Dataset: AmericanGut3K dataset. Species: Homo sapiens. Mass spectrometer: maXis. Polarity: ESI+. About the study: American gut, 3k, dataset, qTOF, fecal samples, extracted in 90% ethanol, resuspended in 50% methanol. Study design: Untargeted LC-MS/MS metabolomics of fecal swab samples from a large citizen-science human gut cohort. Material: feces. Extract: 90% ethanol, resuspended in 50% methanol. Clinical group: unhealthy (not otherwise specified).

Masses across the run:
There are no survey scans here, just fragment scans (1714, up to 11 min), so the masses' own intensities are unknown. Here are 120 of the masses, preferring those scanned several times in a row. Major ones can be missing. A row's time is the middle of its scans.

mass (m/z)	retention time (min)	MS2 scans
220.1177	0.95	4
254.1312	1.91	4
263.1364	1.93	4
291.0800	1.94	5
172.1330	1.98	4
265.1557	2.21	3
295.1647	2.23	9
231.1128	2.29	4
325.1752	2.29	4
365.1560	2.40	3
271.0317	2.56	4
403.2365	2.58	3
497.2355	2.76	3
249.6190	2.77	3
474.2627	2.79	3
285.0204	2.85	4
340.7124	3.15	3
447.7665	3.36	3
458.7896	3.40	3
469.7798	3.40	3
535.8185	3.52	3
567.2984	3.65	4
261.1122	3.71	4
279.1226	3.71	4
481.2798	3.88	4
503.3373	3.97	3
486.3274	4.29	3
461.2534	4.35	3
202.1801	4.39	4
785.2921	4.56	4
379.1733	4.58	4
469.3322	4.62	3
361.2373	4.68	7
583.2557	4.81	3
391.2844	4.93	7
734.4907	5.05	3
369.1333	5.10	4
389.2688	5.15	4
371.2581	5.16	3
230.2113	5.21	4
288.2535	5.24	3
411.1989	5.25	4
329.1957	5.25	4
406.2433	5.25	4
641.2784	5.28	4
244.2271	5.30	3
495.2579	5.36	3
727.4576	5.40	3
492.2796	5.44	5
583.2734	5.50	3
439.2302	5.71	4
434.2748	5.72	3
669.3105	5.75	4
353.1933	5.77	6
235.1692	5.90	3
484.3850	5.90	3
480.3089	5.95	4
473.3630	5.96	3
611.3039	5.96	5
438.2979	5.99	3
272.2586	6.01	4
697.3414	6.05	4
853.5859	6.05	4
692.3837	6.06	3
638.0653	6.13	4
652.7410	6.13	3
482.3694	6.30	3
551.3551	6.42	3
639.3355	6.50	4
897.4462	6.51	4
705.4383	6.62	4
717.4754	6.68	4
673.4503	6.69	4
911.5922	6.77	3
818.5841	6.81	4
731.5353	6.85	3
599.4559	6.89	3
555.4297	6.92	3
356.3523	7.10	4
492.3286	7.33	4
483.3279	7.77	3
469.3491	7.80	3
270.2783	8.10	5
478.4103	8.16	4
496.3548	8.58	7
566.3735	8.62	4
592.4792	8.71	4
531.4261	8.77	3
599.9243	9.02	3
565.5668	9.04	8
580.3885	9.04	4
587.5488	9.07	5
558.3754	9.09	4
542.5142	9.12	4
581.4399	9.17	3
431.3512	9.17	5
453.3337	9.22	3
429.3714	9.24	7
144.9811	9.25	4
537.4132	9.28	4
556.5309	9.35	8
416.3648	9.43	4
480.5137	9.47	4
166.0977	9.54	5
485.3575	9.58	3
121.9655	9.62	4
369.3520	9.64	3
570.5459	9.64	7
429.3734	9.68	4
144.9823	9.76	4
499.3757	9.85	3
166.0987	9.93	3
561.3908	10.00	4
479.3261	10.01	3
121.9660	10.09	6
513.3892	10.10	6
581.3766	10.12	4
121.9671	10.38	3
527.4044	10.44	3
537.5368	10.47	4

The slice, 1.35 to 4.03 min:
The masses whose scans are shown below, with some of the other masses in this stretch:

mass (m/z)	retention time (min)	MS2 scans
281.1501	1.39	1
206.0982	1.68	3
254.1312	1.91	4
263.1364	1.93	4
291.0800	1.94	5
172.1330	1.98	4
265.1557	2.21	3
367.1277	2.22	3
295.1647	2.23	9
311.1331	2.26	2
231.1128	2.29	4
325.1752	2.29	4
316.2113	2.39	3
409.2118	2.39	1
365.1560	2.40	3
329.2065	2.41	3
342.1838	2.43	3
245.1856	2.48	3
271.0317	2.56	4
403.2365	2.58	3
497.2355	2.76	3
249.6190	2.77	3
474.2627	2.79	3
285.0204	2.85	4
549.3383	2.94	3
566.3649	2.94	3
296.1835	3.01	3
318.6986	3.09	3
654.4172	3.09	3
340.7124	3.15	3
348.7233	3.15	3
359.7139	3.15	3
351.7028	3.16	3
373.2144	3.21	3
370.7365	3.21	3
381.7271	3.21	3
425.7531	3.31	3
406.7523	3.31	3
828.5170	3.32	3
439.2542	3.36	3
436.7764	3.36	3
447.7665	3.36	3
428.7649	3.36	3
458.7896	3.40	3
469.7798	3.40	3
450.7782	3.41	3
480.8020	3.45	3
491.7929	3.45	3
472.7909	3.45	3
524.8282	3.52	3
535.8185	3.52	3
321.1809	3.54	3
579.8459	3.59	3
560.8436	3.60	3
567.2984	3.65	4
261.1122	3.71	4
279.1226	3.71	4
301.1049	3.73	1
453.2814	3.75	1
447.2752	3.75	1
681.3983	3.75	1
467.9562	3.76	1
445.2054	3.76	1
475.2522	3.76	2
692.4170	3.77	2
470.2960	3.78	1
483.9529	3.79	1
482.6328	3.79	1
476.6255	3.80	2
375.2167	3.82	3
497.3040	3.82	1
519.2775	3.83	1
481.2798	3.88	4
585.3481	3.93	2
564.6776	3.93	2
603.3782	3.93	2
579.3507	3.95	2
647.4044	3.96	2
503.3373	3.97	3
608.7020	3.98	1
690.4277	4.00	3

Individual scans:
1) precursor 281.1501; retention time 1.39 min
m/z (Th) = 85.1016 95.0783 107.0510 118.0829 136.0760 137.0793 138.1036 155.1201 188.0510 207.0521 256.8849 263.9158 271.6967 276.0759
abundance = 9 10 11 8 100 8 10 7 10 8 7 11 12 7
Likely formula C14H20N2O4 ([M+H]+, ion C14H21N2O4+). Confidence 0.95. Likely class: Carboxylic acids and derivatives.
Possible structures for C14H20N2O4 [M+H]+ (probability):
- Tyrosyl-Valine, CC(C)C(NC(=O)C(N)Cc1ccc(O)cc1)C(=O)O (7%)
- CCCC(NC(=O)C(N)Cc1ccc(O)cc1)C(=O)O (in silico) (3%)
- something else (90%)
Peak assignments:
- 85.1016 = C6H13+
- 136.0760 = C8H10NO+

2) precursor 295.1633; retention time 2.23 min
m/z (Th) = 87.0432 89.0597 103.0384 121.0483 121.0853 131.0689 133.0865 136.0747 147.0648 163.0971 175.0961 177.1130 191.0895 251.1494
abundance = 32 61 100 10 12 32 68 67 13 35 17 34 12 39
Likely formula C15H22N2O4 ([M+H]+, ion C15H23N2O4+). Confidence 0.97. Likely class: Carboxylic acids and derivatives.
Peak assignments:
- 87.0432 = C4H7O2+
- 103.0384 = C4H7O3+
- 121.0483 = C4H9O4+
- 121.0853 = C5H13O3+
- 136.0747 = C8H10NO+
- 147.0648 = C6H11O4+
- 163.0971 = C7H15O4+
- 175.0961 = C8H15O4+

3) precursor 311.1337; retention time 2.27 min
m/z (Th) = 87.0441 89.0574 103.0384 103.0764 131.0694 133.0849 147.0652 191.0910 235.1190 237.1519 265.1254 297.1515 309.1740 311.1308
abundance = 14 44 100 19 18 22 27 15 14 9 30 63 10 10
Ion formula C12H23O9+; adduct and structure open. Confidence 0.92.
Possible structures for C12H22O9 [M+H]+ (probability):
- COC(=O)OCCOCCOCCOCCOC(=O)OC (9%)
- CCOCCOCC(=O)OC1OC(CO)C(O)C(O)C1O (4%)
- COCCOC(=O)OCCOCCOC(=O)OCCOC (3%)
- something else (84%)
Peak assignments:
- 87.0441 = C4H7O2+
- 103.0384 = C4H7O3+
- 131.0694 = C6H11O3+
- 147.0652 = C6H11O4+
- 191.0910 = C8H15O5+
- 311.1308 = C12H23O9+ precursor

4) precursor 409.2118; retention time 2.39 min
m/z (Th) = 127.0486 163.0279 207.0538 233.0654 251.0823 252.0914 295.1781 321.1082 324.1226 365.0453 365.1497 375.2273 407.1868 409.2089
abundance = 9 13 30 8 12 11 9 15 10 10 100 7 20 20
Ion formula probably C24H29N2O4+. Confidence 0.57.
Peak assignments:
- 207.0538 = C13H7N2O+
- 251.0823 = C15H11N2O2+
- 295.1781 = C19H23N2O+
- 324.1226 = C19H18NO4+ loss of C5H11N
- 365.1497 = C21H21N2O4+ loss of C3H8
- 409.2089 = C24H29N2O4+ precursor

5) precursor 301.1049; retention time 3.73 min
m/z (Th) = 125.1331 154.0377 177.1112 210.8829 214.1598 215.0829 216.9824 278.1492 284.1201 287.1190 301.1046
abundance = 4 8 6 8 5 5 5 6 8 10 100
Ion formula C15H18NaO5+; adduct and structure open. Another ion of the same compound would help confirm this.

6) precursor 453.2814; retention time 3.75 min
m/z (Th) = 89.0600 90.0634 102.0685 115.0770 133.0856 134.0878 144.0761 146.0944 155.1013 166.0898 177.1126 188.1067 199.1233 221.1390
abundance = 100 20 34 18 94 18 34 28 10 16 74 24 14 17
By mass alone: 144.0761 C5H10N3O2+, 89.0600 C4H9O2+. Possible markers: 89.0600 (polyethylene glycol unit).

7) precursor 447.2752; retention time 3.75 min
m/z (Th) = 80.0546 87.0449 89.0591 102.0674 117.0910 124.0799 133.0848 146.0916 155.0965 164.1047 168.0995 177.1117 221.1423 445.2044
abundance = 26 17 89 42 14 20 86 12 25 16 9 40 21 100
Ion formula probably C26H39O6+. Another ion of the same compound would help confirm this. Confidence 0.59.
Peak assignments:
- 87.0449 = C4H7O2+
- 117.0910 = C6H13O2+

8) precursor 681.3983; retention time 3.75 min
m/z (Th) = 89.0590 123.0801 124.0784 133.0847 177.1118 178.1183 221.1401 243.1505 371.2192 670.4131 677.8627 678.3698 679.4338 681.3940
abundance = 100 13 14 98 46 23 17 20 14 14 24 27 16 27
By mass alone: 89.0590 C4H9O2+. Possible markers: 89.0590 (polyethylene glycol unit).

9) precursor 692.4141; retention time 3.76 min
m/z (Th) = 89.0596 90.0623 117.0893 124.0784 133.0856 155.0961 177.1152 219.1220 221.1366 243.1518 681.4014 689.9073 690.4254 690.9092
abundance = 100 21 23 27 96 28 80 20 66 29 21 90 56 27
Ion formula probably C42H54N5O4+. This scan alone may not settle the call. Confidence 0.70.
Peak assignments:
- 177.1152 = C11H15NO+•

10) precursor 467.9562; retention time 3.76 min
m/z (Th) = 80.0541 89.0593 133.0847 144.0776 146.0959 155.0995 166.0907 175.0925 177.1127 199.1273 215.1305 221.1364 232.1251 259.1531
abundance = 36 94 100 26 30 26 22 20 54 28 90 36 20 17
By mass alone: 146.0959 C10H12N+, 89.0593 C4H9O2+. Possible markers: 89.0593 (polyethylene glycol unit).

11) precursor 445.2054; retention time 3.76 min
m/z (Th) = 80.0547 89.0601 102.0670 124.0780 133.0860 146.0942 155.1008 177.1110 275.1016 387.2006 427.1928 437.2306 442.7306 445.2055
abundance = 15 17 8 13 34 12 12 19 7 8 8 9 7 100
Losses from the precursor: H2O to 427.1928. By mass alone: 89.0601 C4H9O2+. Possible markers: 89.0601 (polyethylene glycol unit).

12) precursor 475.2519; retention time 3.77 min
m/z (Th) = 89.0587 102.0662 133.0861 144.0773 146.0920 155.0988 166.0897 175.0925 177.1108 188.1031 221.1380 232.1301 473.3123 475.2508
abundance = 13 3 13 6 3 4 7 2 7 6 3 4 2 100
Likely formula C21H40O10 ([M+Na]+, ion C21H40NaO10+). Another ion of the same compound would help confirm this. Confidence 0.78.
Peak assignments:
- 89.0587 = C4H9O2+
- 177.1108 = C8H17O4+
- 221.1380 = C10H21O5+
- 475.2508 = C21H40NaO10+ precursor

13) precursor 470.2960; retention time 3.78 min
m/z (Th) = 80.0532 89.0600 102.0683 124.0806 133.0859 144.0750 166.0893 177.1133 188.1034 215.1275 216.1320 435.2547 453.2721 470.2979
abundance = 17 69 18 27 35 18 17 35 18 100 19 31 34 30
Elutes with scan 12, and the two masses fit one molecule, C21H40O10, as [M+Na]+ there and [M+NH4]+ here. The ion is then C21H44NO10+.
Possible structures for C21H40O10 [M+NH4]+ (probability):
- O=C(O)CCCCCCCC(=O)OCCOCCOCCOCCOCCOCCO (in silico) (14%)
- something else (86%)
Peak assignments:
- 89.0600 = C4H9O2+
- 215.1275 = C11H19O4+
- 470.2979 = C21H44NO10+ precursor

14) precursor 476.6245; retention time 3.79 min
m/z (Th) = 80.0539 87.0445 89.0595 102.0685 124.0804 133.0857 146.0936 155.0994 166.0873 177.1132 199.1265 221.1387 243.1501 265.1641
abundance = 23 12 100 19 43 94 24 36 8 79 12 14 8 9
By mass alone: 89.0595 C4H9O2+, 87.0445 C4H7O2+. Possible markers: 89.0595 (polyethylene glycol unit).

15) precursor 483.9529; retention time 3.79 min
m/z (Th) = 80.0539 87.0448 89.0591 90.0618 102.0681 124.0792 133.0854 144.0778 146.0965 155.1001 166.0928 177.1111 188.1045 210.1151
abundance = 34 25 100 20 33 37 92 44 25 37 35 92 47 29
By mass alone: 146.0965 C10H12N+, 89.0591 C4H9O2+, 87.0448 C4H7O2+. Possible markers: 89.0591 (polyethylene glycol unit).

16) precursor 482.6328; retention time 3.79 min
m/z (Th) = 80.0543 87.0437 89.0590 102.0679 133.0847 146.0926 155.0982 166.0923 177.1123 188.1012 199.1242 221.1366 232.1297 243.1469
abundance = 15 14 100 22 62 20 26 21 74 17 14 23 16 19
By mass alone: 89.0590 C4H9O2+, 87.0437 C4H7O2+. Possible markers: 89.0590 (polyethylene glycol unit).

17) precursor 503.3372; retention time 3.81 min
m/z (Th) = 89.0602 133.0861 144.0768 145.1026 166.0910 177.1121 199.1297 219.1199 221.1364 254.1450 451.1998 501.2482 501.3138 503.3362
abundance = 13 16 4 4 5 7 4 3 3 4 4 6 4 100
Ion formula probably C30H47O6+. This scan alone may not settle the call.

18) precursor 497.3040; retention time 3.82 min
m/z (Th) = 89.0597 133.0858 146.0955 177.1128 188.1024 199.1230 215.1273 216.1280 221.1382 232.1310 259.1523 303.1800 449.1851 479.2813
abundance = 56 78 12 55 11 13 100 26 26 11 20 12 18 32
By mass alone: 146.0955 C10H12N+, 89.0597 C4H9O2+. Possible markers: 89.0597 (polyethylene glycol unit).

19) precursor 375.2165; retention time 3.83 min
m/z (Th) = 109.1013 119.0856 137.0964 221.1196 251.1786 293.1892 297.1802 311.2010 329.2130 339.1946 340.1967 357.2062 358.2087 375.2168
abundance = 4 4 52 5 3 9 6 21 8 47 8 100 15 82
Likely formula C22H30O5 ([M+H]+, ion C22H31O5+). Confidence 0.84.
Possible structures for C22H30O5 [M+H]+ (probability):
- CC1C(=O)C2(C)CCC34CCCCCC3CC3(OC5CC(=O)OC5C1C32)O4 (5%)
- CC1(C)C(=O)C(O)C(O)C2C1=CCC1C2(C)C(=O)CC2(C)CC(=O)CC12C (in silico) (4%)
- CC(C(=O)O)C1CCC2C3C(O)CC4=CC(=O)CCC4(C)C3CC(=O)C12C (3%)
- something else (88%)
Peak assignments:
- 137.0964 = C9H13O+
- 293.1892 = C21H25O+
- 311.2010 = C21H27O2+ loss of CH2O2 + H2O
- 339.1946 = C22H27O3+ loss of 2 H2O
- 357.2062 = C22H29O4+ loss of H2O
- 375.2168 = C22H31O5+ precursor

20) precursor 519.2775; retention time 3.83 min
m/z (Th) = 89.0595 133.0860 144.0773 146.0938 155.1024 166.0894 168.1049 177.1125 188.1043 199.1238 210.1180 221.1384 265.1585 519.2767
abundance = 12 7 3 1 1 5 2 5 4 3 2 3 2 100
Likely formula C25H42O11 ([M+H]+, ion C25H43O11+). This scan alone may not settle the call. Confidence 0.70.
Possible structures for C25H42O11 [M+H]+ (probability):
- O=Cc1ccc(OCCOCCOCCOCCOCCOCCOCCOCCOCCO)cc1 (17%)
- something else (83%)
Peak assignments:
- 89.0595 = C4H9O2+
- 177.1125 = C8H17O4+
- 221.1384 = C10H21O5+
- 265.1585 = C19H21O+
- 519.2767 = C25H43O11+ precursor

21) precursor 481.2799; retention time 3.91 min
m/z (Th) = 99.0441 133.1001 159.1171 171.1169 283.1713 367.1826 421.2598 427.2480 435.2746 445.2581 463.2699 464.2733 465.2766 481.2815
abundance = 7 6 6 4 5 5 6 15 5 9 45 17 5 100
Likely formula C26H40O8 ([M+H]+, ion C26H41O8+). Confidence 0.75.
Peak assignments:
- 99.0441 = C5H7O2+
- 159.1171 = C12H15+
- 171.1169 = C13H15+
- 421.2598 = C24H37O6+ loss of C2H4O2
- 427.2480 = C26H35O5+ loss of 3 H2O
- 435.2746 = C25H39O6+ loss of CH2O2
- 445.2581 = C26H37O6+ loss of 2 H2O
- 463.2699 = C26H39O7+ loss of H2O
- 481.2815 = C26H41O8+ precursor

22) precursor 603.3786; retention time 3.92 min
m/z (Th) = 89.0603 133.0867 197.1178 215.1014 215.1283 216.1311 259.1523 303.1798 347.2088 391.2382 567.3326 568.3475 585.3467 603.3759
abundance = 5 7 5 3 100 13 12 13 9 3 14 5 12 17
By mass alone: 89.0603 C4H9O2+.

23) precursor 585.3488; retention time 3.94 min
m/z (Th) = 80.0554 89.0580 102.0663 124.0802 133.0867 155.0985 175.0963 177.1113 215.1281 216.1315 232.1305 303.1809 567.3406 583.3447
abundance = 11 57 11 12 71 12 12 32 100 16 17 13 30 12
Likely formula C27H52O13 ([M+H]+, ion C27H53O13+). This scan alone may not settle the call. Confidence 0.70.
Possible structures for C27H52O13 [M+H]+ (probability):
- C#CCOCCOCCOCCOCCOCCOCCOCCOCCOCCOCCOCCOCCO (24%)
- something else (76%)
Peak assignments:
- 175.0963 = C8H15O4+
- 177.1113 = C8H17O4+
- 215.1281 = C11H19O4+
- 303.1809 = C15H27O6+

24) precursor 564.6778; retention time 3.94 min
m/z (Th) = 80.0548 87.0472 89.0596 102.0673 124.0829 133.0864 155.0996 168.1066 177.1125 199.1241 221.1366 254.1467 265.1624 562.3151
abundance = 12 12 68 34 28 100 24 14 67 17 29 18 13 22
By mass alone: 89.0596 C4H9O2+. Possible markers: 89.0596 (polyethylene glycol unit).

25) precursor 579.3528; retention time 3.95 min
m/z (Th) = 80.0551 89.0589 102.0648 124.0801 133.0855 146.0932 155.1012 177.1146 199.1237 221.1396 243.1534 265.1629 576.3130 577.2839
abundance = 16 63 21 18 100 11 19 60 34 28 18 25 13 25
Ion formula probably C32H51O9+. This scan alone may not settle the call.

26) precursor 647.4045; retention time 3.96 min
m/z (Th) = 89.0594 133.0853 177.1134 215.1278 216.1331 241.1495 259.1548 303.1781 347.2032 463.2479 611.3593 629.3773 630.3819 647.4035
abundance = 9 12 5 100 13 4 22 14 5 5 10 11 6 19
By mass alone: 89.0594 C4H9O2+. Tentative formulas, best first: C31H61N4O6P2+, score 0.10; C31H59N4O8S+, score 0.09.

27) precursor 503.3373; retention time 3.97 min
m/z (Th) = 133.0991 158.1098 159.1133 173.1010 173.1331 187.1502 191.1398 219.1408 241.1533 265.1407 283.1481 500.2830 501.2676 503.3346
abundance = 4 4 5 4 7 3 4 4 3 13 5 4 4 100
Ion formula probably C30H47O6+. This scan alone may not settle the call.

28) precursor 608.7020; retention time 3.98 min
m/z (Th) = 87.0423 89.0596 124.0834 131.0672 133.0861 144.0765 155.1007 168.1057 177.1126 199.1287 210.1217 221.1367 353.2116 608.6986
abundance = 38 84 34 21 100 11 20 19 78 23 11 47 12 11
By mass alone: 89.0596 C4H9O2+. Possible markers: 89.0596 (polyethylene glycol unit).

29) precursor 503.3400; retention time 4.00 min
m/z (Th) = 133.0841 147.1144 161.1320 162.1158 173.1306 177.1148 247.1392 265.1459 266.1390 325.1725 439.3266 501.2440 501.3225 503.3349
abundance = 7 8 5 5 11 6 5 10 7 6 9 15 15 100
Ion formula probably C30H47O6+. This scan alone may not settle the call.

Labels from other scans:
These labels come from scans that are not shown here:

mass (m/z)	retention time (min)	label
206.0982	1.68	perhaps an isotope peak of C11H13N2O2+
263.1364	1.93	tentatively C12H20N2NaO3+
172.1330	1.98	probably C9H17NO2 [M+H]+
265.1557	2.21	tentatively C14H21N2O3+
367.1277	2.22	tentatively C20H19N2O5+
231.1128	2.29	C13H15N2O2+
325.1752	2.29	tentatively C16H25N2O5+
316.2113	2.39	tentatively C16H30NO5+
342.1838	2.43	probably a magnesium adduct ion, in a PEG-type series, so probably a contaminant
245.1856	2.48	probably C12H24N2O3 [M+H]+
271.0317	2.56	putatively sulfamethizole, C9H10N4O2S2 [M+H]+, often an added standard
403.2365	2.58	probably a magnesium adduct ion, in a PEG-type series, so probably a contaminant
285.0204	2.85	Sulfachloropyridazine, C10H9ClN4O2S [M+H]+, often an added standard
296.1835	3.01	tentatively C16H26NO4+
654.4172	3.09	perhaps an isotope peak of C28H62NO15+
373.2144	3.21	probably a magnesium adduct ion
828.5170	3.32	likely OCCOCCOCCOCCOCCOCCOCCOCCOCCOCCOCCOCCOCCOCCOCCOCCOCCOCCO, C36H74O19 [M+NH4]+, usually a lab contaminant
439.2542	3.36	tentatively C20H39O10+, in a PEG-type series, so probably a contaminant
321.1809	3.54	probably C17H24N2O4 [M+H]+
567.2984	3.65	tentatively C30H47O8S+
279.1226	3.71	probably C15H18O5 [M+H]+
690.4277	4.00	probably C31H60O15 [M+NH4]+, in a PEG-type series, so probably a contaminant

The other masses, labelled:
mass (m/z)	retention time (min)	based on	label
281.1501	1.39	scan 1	probably C14H20N2O4 [M+H]+
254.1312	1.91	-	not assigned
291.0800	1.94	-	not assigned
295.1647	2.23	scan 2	probably C15H22N2O4 [M+H]+
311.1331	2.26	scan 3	C12H23O9+
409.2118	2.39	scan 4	tentatively C24H29N2O4+
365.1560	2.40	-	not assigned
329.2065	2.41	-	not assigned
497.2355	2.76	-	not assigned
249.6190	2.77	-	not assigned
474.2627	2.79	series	probably a PEG-type polymer or detergent, one of a series with steps of C2H4O
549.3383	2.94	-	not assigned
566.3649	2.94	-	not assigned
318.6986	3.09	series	probably a PEG-type polymer or detergent, one of a series with steps of C2H4O
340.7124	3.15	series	probably a PEG-type polymer or detergent, one of a series with steps of C2H4O
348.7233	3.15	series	probably a PEG-type polymer or detergent, one of a series with steps of C2H4O
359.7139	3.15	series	probably a PEG-type polymer or detergent, one of a series with steps of C2H4O
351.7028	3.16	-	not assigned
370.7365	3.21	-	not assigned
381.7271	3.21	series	probably a PEG-type polymer or detergent, one of a series with steps of C2H4O
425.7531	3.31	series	probably a PEG-type polymer or detergent, one of a series with steps of C2H4O
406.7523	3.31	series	probably a PEG-type polymer or detergent, one of a series with steps of C2H4O
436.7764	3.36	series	probably a PEG-type polymer or detergent, one of a series with steps of C2H4O
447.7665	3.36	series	probably a PEG-type polymer or detergent, one of a series with steps of C2H4O
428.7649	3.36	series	probably a PEG-type polymer or detergent, one of a series with steps of C2H4O
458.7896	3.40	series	probably a PEG-type polymer or detergent, one of a series with steps of C2H4O
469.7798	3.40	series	probably a PEG-type polymer or detergent, one of a series with steps of C2H4O
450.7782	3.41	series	probably a PEG-type polymer or detergent, one of a series with steps of C2H4O
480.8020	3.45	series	probably a PEG-type polymer or detergent, one of a series with steps of C2H4O
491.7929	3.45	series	probably a PEG-type polymer or detergent, one of a series with steps of C2H4O
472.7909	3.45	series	probably a PEG-type polymer or detergent, one of a series with steps of C2H4O
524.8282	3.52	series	probably a PEG-type polymer or detergent, one of a series with steps of C2H4O
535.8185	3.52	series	probably a PEG-type polymer or detergent, one of a series with steps of C2H4O
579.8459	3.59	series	probably a PEG-type polymer or detergent, one of a series with steps of C2H4O
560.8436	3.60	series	probably a PEG-type polymer or detergent, one of a series with steps of C2H4O
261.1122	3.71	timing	probably [M+H-H2O]+ of the molecule that gives 279.1226 (C15H18O5)
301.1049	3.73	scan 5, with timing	probably [M+Na]+ of the molecule that gives 279.1226 (C15H18O5)
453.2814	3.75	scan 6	not assigned
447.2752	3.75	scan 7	tentatively C26H39O6+
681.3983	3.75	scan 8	not assigned
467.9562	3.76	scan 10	not assigned
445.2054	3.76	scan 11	not assigned
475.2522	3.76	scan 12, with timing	probably [M+Na]+ of the molecule that gives 470.2960 (C21H40O10)
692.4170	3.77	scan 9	tentatively C42H54N5O4+
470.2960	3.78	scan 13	probably C21H40O10 [M+NH4]+
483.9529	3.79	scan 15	not assigned
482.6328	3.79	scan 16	not assigned
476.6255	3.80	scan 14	not assigned
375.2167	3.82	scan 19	probably C22H30O5 [M+H]+
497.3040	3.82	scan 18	not assigned
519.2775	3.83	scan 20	probably C25H42O11 [M+H]+
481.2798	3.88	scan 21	probably C26H40O8 [M+H]+
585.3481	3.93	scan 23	probably C27H52O13 [M+H]+, in a PEG-type series, so probably a contaminant
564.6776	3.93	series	probably a PEG-type polymer or detergent, one of a series with steps of C2H4O
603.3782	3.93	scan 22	not assigned
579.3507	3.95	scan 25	tentatively C32H51O9+, in a PEG-type series, so probably a contaminant
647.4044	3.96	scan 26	not assigned
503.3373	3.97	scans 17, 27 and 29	tentatively C30H47O6+
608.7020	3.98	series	probably a PEG-type polymer or detergent, one of a series with steps of C2H4O

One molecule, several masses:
- At 3.71 min, 3 masses probably come from one molecule, C15H18O5: 279.1226 [M+H]+, 301.1049 [M+Na]+ and 261.1122 [M+H-H2O]+.
- At 3.78 min, 2 masses probably come from one molecule, C21H40O10: 470.2960 [M+NH4]+ and 475.2522 [M+Na]+.